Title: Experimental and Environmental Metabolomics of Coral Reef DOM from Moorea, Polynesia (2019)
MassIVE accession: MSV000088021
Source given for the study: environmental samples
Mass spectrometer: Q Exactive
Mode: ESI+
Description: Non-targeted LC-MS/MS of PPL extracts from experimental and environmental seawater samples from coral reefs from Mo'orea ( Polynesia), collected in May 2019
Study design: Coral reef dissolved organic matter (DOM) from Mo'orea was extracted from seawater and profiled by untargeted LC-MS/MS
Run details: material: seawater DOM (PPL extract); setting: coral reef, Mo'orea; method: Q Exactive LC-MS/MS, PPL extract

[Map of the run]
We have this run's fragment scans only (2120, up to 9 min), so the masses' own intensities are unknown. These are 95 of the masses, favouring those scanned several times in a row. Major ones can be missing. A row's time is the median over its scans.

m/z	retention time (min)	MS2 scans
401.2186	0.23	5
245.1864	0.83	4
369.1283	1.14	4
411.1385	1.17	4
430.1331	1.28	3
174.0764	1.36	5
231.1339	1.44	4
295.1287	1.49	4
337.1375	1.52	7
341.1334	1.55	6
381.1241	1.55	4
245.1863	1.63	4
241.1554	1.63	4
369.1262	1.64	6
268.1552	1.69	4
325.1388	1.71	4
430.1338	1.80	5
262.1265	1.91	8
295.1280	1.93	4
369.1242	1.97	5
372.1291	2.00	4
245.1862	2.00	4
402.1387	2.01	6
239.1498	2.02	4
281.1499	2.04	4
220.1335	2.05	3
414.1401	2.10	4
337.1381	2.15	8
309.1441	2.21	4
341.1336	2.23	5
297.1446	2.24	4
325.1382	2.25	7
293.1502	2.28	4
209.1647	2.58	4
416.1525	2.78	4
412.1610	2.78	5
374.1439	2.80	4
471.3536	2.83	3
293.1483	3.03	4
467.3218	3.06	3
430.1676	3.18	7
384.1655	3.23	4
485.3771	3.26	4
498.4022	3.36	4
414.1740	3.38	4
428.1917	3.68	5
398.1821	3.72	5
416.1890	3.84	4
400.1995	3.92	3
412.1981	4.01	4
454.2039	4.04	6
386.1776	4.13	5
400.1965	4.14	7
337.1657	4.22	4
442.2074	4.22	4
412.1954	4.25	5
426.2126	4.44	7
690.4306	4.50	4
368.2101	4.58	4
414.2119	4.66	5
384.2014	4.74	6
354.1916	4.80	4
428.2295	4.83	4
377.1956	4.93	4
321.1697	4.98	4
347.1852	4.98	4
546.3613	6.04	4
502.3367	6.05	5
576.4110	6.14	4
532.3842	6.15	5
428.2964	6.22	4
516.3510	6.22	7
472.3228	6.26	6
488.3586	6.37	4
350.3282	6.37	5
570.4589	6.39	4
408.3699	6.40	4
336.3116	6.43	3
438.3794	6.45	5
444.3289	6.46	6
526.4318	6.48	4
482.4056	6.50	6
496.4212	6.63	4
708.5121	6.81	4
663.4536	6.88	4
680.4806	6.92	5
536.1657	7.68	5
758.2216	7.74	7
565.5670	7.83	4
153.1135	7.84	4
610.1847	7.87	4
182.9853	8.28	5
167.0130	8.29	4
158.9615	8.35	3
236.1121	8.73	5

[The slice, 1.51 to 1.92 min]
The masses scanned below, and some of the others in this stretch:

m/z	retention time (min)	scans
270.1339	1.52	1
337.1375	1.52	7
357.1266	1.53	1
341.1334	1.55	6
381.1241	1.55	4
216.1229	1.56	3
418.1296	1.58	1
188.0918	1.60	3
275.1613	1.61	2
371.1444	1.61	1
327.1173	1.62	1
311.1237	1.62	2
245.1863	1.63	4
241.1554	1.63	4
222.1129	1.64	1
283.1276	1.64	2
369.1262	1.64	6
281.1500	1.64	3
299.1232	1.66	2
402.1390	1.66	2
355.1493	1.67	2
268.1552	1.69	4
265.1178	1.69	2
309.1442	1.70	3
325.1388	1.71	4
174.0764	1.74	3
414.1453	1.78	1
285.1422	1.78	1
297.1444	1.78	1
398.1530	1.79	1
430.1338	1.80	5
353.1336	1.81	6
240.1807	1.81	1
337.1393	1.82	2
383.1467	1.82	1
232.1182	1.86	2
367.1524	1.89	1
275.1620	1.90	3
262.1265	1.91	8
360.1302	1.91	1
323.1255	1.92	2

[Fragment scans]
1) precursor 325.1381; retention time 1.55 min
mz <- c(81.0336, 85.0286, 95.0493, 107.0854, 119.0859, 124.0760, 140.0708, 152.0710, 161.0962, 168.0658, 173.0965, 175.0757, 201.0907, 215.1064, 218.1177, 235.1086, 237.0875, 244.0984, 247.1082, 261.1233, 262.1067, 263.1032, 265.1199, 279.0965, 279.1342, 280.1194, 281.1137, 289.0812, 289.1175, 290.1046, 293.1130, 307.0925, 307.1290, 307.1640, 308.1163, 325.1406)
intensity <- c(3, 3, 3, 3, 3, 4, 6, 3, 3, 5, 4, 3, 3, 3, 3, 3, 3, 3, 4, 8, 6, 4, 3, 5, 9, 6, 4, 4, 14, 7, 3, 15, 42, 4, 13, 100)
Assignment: C15H21N2O6+; most likely C15H20N2O6 as [M+H]+. No structure assigned.
Annotated peaks: 81.0336 C5H5O+; 85.0286 C4H5O2+; 95.0493 C6H7O+; 107.0854 C8H11+; 119.0859 C9H11+; 124.0760 C7H10NO+; 140.0708 C7H10NO2+; 152.0710 C8H10NO2+; 161.0962 C11H13O+; 168.0658 C8H10NO3+; 173.0965 C12H13O+; 175.0757 C11H11O2+; 201.0907 C13H13O2+; 215.1064 C14H15O2+; 218.1177 C13H16NO2+; 235.1086 C12H15N2O3+ (loss of C3H6O3); 237.0875 C11H13N2O4+ (loss of C4H8O2); 247.1082 C13H15N2O3+ (loss of C2H6O3); 261.1233 C14H17N2O3+ (loss of CH2O2 + H2O); 262.1067 C14H16NO4+ (loss of CH5NO2); 263.1032 C13H15N2O4+ (loss of C2H6O2); 279.0965 C13H15N2O5+ (loss of C2H6O); 279.1342 C14H19N2O4+ (loss of CH2O2); 280.1194 C14H18NO5+ (loss of CH3NO); 281.1137 C13H17N2O5+ (loss of C2H4O); 289.1175 C15H17N2O4+ (loss of 2 H2O); 293.1130 C14H17N2O5+ (loss of CH4O); 307.1290 C15H19N2O5+ (loss of H2O); 325.1406 precursor

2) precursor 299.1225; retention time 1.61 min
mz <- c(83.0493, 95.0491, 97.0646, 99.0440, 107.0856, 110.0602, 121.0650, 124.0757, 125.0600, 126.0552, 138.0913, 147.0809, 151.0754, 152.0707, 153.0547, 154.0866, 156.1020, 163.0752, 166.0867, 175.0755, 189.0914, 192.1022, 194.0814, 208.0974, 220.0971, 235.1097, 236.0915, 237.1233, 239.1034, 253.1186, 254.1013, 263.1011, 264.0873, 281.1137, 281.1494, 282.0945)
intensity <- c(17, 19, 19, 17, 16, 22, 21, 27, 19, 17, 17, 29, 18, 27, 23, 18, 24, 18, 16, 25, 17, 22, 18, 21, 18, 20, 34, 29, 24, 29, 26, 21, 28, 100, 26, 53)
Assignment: Ion formula C13H19N2O6+; adduct and structure open. A better scan would help confirm this.
Annotated peaks: 83.0493 C5H7O+; 95.0491 C6H7O+; 97.0646 C6H9O+; 99.0440 C5H7O2+; 107.0856 C8H11+; 110.0602 C6H8NO+; 121.0650 C8H9O+; 124.0757 C7H10NO+; 125.0600 C7H9O2+; 126.0552 C6H8NO2+; 138.0913 C8H12NO+; 147.0809 C10H11O+; 151.0754 C9H11O2+; 152.0707 C8H10NO2+; 153.0547 C8H9O3+; 154.0866 C8H12NO2+; 156.1020 C8H14NO2+; 163.0752 C10H11O2+; 166.0867 C9H12NO2+; 175.0755 C11H11O2+; 189.0914 C12H13O2+; 192.1022 C11H14NO2+; 194.0814 C10H12NO3+; 208.0974 C11H14NO3+ (loss of C2H5NO3); 220.0971 C12H14NO3+ (loss of CH5NO3); 236.0915 C12H14NO4+ (loss of CH5NO2); 237.1233 C12H17N2O3+ (loss of CH2O3); 239.1034 C11H15N2O4+ (loss of C2H4O2); 253.1186 C12H17N2O4+ (loss of CH2O2); 254.1013 C12H16NO5+ (loss of CH3NO); 264.0873 C13H14NO5+ (loss of H2O + NH3); 281.1137 C13H17N2O5+ (loss of H2O)

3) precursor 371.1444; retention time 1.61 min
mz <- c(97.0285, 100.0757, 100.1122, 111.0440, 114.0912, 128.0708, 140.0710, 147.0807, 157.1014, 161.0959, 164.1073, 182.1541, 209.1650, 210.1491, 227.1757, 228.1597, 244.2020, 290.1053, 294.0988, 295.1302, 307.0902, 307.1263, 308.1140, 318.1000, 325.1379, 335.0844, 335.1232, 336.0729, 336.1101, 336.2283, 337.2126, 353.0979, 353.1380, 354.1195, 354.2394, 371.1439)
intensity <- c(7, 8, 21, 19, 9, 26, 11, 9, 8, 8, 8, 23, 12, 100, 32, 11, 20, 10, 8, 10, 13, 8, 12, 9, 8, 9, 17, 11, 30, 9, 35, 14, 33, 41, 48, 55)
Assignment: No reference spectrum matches. No confident formula. Neutral losses: 2 H2O to 335.1232. Small ions: 164.1073 C10H14NO+, 157.1014 C12H13+, 140.0710 C7H10NO2+, 128.0708 C6H10NO2+, 100.1122 C6H14N+, 100.0757 C5H10NO+, 97.0285 C5H5O2+.

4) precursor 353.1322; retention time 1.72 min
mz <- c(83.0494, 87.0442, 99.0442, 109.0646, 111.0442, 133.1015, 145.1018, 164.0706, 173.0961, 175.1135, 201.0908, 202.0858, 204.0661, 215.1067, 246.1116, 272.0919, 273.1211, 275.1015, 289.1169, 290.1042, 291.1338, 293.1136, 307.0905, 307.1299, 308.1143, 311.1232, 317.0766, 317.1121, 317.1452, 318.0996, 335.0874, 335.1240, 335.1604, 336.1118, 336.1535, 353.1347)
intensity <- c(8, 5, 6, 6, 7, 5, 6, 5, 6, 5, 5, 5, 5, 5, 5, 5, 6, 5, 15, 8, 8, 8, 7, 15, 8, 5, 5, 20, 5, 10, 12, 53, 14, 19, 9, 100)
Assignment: Best ion formula, uncertain: C16H21N2O7+.
Annotated peaks: 83.0494 C5H7O+; 87.0442 C4H7O2+; 99.0442 C5H7O2+; 109.0646 C7H9O+; 111.0442 C6H7O2+; 133.1015 C10H13+; 145.1018 C11H13+; 164.0706 C9H10NO2+; 173.0961 C12H13O+; 201.0908 C13H13O2+; 202.0858 C12H12NO2+; 204.0661 C11H10NO3+; 215.1067 C14H15O2+; 246.1116 C14H16NO3+; 272.0919 C15H14NO4+; 273.1211 C12H19NO6+•; 275.1015 C14H15N2O4+ (loss of C2H6O3); 289.1169 C12H19NO7+•; 291.1338 C15H19N2O4+ (loss of CH2O3); 293.1136 C14H17N2O5+ (loss of C2H4O2); 307.1299 C15H19N2O5+ (loss of CH2O2); 308.1143 C15H18NO6+ (loss of CH3NO); 311.1232 C14H19N2O6+ (loss of C2H2O); 317.1121 C16H17N2O5+ (loss of 2 H2O); 335.1240 C16H19N2O6+ (loss of H2O); 353.1347 precursor

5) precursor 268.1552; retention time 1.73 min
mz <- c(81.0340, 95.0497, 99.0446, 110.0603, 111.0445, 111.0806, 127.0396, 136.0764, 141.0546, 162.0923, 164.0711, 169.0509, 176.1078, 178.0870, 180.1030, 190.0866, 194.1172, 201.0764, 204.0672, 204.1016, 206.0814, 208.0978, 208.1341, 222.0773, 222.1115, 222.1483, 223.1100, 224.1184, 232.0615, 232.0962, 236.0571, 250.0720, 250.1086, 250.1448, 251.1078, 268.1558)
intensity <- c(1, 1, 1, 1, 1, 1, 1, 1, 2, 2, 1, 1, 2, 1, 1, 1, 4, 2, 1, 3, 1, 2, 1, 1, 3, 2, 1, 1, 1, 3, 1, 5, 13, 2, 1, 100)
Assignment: C14H22NO4+; most likely C14H21NO4 as [M+H]+. No structure assigned.

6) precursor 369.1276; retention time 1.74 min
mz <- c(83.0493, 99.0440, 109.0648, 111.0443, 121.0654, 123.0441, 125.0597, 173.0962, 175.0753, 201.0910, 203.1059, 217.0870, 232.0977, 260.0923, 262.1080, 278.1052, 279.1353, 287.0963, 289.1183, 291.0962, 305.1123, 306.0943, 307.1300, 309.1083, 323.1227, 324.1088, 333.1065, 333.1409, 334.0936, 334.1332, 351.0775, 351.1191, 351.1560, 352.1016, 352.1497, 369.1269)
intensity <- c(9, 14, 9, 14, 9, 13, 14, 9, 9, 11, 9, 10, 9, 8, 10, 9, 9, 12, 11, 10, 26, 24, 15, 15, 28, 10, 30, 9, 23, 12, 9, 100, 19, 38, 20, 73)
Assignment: Reads as metal adduct ion.

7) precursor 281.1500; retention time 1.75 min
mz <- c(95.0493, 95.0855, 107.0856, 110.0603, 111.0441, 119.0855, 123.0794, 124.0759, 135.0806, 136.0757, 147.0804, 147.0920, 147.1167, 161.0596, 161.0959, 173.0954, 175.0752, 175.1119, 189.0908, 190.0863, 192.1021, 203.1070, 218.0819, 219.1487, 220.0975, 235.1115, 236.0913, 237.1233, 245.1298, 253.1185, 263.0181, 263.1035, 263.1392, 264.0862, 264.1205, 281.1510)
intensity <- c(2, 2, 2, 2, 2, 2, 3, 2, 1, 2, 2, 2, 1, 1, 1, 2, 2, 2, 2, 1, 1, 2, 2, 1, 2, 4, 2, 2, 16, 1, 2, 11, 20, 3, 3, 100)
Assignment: Best ion formula, uncertain: C14H21N2O4+.
Annotated peaks: 95.0493 C6H7O+; 95.0855 C7H11+; 107.0856 C8H11+; 110.0603 C6H8NO+; 111.0441 C6H7O2+; 119.0855 C9H11+; 124.0759 C7H10NO+; 135.0806 C9H11O+; 136.0757 C8H10NO+; 147.0804 C10H11O+; 147.0920 C9H11N2+; 147.1167 C11H15+; 161.0596 C10H9O2+; 161.0959 C11H13O+; 173.0954 C12H13O+; 175.0752 C11H11O2+; 175.1119 C12H15O+; 189.0908 C12H13O2+ (loss of C2H8N2O2); 190.0863 C11H12NO2+ (loss of C3H9NO2); 192.1021 C11H14NO2+ (loss of C3H7NO2); 203.1070 C13H15O2+ (loss of CH6N2O2); 218.0819 C12H12NO3+; 219.1487 C13H19N2O+ (loss of CH2O3); 220.0975 C12H14NO3+ (loss of C2H7NO); 236.0913 C12H14NO4+ (loss of C2H7N); 237.1233 C12H17N2O3+ (loss of C2H4O); 245.1298 C14H17N2O2+ (loss of 2 H2O); 253.1185 C12H17N2O4+ (loss of C2H4); 263.1392 C14H19N2O3+ (loss of H2O); 281.1510 precursor

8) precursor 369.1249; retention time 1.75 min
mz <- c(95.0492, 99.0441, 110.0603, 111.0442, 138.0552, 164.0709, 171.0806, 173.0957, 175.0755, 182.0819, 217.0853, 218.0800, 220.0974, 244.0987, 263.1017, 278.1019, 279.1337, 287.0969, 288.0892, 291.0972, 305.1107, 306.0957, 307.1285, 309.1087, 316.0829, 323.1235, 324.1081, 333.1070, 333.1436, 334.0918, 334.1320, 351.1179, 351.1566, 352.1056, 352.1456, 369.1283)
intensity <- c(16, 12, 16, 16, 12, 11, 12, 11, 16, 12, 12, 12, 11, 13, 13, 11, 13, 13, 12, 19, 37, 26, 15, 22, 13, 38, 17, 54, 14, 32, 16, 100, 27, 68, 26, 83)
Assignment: Reads as metal adduct ion.

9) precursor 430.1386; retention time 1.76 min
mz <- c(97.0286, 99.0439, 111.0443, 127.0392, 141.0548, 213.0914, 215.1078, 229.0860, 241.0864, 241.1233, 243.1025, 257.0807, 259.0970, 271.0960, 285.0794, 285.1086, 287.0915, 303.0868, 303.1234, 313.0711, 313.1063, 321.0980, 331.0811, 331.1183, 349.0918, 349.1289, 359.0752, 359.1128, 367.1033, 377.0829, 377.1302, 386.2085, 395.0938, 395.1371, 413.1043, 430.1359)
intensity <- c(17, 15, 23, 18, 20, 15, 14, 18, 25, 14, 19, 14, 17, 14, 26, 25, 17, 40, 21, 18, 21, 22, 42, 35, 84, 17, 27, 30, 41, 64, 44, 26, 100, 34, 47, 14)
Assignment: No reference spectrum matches. No confident formula. Small ions: 141.0548 C7H9O3+, 127.0392 C6H7O3+, 111.0443 C6H7O2+, 97.0286 C5H5O2+.

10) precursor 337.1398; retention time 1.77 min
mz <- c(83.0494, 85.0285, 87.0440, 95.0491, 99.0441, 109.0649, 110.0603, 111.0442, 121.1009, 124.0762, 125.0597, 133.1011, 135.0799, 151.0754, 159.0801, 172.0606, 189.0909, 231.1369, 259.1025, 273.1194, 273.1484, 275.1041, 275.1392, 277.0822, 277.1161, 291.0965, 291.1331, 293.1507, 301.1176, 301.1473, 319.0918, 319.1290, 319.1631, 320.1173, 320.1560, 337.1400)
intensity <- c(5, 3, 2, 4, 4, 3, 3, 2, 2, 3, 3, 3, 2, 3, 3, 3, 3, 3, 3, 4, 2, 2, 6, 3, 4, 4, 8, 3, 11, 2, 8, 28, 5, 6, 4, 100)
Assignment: C16H21N2O6+; most likely C16H20N2O6 as [M+H]+. No structure assigned.
Annotated peaks: 83.0494 C5H7O+; 85.0285 C4H5O2+; 87.0440 C4H7O2+; 95.0491 C6H7O+; 99.0441 C5H7O2+; 109.0649 C7H9O+; 110.0603 C6H8NO+; 111.0442 C6H7O2+; 121.1009 C9H13+; 124.0762 C7H10NO+; 125.0597 C7H9O2+; 133.1011 C10H13+; 135.0799 C9H11O+; 151.0754 C9H11O2+; 159.0801 C11H11O+; 172.0606 C7H10NO4+; 189.0909 C12H13O2+; 275.1041 C14H15N2O4+ (loss of C2H6O2); 275.1392 C15H19N2O3+ (loss of CH2O3); 277.0822 C13H13N2O5+ (loss of C3H8O); 291.0965 C14H15N2O5+ (loss of C2H6O); 291.1331 C15H19N2O4+ (loss of CH2O2); 293.1507 C15H21N2O4+ (loss of CO2); 301.1176 C16H17N2O4+ (loss of 2 H2O); 319.1290 C16H19N2O5+ (loss of H2O); 337.1400 precursor

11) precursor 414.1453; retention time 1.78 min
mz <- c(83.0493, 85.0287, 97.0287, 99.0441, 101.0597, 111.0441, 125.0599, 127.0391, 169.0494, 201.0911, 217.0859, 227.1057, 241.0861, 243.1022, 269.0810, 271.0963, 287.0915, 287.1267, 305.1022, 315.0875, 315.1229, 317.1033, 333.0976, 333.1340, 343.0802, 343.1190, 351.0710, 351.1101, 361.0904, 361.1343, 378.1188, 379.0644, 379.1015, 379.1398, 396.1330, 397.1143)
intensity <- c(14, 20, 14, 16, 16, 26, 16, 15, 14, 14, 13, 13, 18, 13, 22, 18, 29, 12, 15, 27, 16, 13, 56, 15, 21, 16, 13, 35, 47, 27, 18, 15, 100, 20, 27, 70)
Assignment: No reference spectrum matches. No confident formula. Small ions: 127.0391 C6H7O3+, 125.0599 C7H9O2+, 111.0441 C6H7O2+, 101.0597 C5H9O2+, 99.0441 C5H7O2+, 97.0287 C5H5O2+, 85.0287 C4H5O2+, 83.0493 C5H7O+.

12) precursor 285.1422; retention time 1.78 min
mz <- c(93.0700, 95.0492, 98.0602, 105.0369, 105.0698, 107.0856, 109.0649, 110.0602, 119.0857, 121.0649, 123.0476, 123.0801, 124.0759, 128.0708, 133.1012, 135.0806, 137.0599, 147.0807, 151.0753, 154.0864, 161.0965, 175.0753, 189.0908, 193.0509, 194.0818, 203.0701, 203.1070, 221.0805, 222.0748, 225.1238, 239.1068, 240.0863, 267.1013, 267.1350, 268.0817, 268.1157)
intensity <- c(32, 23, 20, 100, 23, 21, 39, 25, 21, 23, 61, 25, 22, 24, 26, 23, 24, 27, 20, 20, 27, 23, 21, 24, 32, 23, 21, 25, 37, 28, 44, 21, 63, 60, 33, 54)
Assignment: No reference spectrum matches. No confident formula. Neutral losses: NH3 to 268.1157. Small ions: 133.1012 C10H13+, 128.0708 C6H10NO2+, 119.0857 C9H11+, 107.0856 C8H11+, 105.0698 C8H9+, 98.0602 C5H8NO+, 93.0700 C7H9+.

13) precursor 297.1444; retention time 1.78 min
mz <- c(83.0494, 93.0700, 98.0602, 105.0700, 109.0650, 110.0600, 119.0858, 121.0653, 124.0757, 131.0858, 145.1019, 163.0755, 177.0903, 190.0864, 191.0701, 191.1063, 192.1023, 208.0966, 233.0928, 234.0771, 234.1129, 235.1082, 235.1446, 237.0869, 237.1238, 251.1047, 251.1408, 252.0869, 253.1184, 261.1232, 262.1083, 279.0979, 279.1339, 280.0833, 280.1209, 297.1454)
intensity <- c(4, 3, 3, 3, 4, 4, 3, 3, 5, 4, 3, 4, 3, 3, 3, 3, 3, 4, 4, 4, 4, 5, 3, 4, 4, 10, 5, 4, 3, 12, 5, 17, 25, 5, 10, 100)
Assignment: Best ion formula, uncertain: C14H21N2O5+.
Annotated peaks: 83.0494 C5H7O+; 93.0700 C7H9+; 98.0602 C5H8NO+; 105.0700 C8H9+; 109.0650 C7H9O+; 110.0600 C6H8NO+; 119.0858 C9H11+; 121.0653 C8H9O+; 124.0757 C7H10NO+; 131.0858 C10H11+; 145.1019 C11H13+; 163.0755 C10H11O2+; 177.0903 C11H13O2+; 190.0864 C11H12NO2+; 191.0701 C11H11O3+; 191.1063 C12H15O2+; 192.1023 C11H14NO2+; 208.0966 C11H14NO3+ (loss of C3H7NO2); 233.0928 C12H13N2O3+; 234.0771 C12H12NO4+; 234.1129 C13H16NO3+ (loss of CH5NO2); 235.1082 C12H15N2O3+ (loss of C2H6O2); 235.1446 C13H19N2O2+ (loss of CH2O3); 237.0869 C11H13N2O4+ (loss of C3H8O); 237.1238 C12H17N2O3+ (loss of C2H4O2); 252.0869 C12H14NO5+ (loss of C2H7N); 253.1184 C12H17N2O4+ (loss of C2H4O); 261.1232 C14H17N2O3+ (loss of 2 H2O); 262.1083 C14H16NO4+ (loss of H2O + NH3); 279.1339 C14H19N2O4+ (loss of H2O); 297.1454 precursor

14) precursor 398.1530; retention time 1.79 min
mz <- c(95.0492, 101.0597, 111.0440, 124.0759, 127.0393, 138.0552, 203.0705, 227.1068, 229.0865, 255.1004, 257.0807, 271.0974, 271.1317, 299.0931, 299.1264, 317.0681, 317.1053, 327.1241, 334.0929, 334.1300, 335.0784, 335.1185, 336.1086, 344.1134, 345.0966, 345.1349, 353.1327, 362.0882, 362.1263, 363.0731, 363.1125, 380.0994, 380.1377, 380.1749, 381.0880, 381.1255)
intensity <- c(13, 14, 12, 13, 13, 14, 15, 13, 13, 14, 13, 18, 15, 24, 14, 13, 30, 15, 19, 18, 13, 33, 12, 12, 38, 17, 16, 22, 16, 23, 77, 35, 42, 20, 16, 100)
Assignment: Reads as metal adduct ion.

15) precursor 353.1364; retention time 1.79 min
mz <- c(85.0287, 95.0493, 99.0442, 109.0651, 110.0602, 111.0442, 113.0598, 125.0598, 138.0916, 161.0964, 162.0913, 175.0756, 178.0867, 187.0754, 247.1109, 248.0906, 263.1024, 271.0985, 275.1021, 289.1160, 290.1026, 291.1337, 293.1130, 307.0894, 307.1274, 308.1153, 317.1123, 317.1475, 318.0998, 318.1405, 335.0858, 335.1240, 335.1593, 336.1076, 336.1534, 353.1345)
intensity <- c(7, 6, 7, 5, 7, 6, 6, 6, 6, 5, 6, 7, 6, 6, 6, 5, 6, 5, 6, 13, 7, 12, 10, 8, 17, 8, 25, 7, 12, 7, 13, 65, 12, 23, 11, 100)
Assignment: Best ion formula, uncertain: C16H21N2O7+.
Annotated peaks: 85.0287 C4H5O2+; 95.0493 C6H7O+; 99.0442 C5H7O2+; 109.0651 C7H9O+; 110.0602 C6H8NO+; 111.0442 C6H7O2+; 113.0598 C6H9O2+; 125.0598 C7H9O2+; 138.0916 C8H12NO+; 161.0964 C11H13O+; 162.0913 C10H12NO+; 175.0756 C11H11O2+; 178.0867 C10H12NO2+; 187.0754 C12H11O2+; 263.1024 C13H15N2O4+ (loss of C3H6O3); 275.1021 C14H15N2O4+ (loss of C2H6O3); 289.1160 C12H19NO7+•; 290.1026 C15H16NO5+ (loss of CH5NO2); 291.1337 C15H19N2O4+ (loss of CH2O3); 293.1130 C14H17N2O5+ (loss of C2H4O2); 317.1123 C16H17N2O5+ (loss of 2 H2O); 335.1240 C16H19N2O6+ (loss of H2O); 336.1076 C16H18NO7+ (loss of NH3); 353.1345 precursor

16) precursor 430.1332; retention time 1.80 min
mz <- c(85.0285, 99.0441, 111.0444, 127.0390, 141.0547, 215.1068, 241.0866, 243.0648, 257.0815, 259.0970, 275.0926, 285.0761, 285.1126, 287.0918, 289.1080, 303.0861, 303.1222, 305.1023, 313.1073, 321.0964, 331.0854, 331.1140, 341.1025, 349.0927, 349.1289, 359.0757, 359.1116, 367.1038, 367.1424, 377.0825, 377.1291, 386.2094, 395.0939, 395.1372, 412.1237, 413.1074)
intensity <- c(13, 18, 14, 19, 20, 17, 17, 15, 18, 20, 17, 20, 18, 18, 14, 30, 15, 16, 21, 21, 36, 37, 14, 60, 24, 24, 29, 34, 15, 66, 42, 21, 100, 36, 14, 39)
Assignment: C18H24NO11+; most likely C18H20O11 as [M+NH4]+. No structure assigned.
Annotated peaks: 85.0285 C4H5O2+; 99.0441 C5H7O2+; 111.0444 C6H7O2+; 127.0390 C6H7O3+; 141.0547 C7H9O3+; 215.1068 C14H15O2+; 241.0866 C15H13O3+; 257.0815 C15H13O4+; 259.0970 C15H15O4+; 275.0926 C15H15O5+; 285.0761 C16H13O5+; 285.1126 C17H17O4+; 287.0918 C16H15O5+; 289.1080 C16H17O5+; 303.0861 C16H15O6+; 303.1222 C17H19O5+; 305.1023 C16H17O6+; 321.0964 C16H17O7+; 349.0927 C17H17O8+; 359.0757 C18H15O8+; 367.1038 C17H19O9+ (loss of CH5NO2); 412.1237 C18H22NO10+ (loss of H2O); 413.1074 C18H21O11+ (loss of NH3)

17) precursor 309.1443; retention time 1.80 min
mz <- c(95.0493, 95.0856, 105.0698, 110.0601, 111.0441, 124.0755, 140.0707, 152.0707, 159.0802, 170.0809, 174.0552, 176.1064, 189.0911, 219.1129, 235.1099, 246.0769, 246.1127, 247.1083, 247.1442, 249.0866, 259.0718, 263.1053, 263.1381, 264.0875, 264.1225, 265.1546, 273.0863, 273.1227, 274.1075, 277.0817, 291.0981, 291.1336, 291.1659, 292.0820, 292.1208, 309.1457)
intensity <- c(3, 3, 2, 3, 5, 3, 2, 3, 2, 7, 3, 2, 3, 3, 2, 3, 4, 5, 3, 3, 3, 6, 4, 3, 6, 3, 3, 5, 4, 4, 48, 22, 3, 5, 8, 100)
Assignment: Ion formula C15H21N2O5+; adduct and structure open.

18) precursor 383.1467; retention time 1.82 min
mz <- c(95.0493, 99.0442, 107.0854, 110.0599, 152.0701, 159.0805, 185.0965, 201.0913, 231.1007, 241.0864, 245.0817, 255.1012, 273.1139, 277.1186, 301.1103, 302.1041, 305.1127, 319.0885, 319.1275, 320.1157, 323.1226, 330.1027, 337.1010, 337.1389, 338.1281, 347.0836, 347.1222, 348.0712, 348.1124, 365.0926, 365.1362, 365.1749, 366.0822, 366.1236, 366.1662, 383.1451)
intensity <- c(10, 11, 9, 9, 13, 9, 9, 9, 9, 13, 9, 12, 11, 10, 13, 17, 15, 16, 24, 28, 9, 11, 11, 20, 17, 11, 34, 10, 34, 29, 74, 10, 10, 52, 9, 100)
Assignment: Best ion formula, uncertain: C17H23N2O8+.

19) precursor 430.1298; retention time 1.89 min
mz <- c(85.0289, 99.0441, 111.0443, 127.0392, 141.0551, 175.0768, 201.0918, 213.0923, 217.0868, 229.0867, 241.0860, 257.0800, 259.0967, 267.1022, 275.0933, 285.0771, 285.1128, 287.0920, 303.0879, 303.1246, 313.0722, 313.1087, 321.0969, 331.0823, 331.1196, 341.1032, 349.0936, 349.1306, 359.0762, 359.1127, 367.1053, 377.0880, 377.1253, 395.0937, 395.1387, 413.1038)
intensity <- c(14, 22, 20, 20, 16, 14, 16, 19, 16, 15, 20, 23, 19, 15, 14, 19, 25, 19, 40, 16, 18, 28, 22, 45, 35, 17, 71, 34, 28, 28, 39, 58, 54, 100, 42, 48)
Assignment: Reads as metal adduct ion.

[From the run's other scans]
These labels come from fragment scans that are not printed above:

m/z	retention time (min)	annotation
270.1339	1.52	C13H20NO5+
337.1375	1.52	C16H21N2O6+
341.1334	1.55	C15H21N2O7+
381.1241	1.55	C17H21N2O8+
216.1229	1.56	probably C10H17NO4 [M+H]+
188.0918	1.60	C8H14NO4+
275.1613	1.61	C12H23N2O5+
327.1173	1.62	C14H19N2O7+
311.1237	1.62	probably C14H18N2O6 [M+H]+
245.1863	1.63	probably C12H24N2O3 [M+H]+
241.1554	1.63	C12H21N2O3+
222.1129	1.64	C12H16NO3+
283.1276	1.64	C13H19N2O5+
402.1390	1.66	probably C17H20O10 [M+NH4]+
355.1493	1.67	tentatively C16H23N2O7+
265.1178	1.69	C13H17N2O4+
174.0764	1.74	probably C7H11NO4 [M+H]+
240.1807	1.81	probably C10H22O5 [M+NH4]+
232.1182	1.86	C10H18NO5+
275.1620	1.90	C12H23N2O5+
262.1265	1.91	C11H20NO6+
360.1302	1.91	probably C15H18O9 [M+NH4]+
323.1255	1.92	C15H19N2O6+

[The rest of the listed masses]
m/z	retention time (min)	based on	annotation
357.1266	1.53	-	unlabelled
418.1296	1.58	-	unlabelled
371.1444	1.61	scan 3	unlabelled
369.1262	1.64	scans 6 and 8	probably a metal adduct ion
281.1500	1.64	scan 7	tentatively C14H21N2O4+
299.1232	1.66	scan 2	probably C13H19N2O6+
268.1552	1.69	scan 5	probably C14H21NO4 [M+H]+
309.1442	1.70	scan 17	probably C15H21N2O5+
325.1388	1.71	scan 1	probably C15H20N2O6 [M+H]+
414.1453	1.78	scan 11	unlabelled
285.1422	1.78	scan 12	unlabelled
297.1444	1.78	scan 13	tentatively C14H21N2O5+
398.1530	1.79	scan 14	probably a metal adduct ion
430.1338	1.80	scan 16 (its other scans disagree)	probably C18H20O11 [M+NH4]+
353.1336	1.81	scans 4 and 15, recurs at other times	tentatively C16H21N2O7+ (perhaps background, or a peak's tail)
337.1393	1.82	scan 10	probably C16H20N2O6 [M+H]+
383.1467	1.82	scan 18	tentatively C17H23N2O8+
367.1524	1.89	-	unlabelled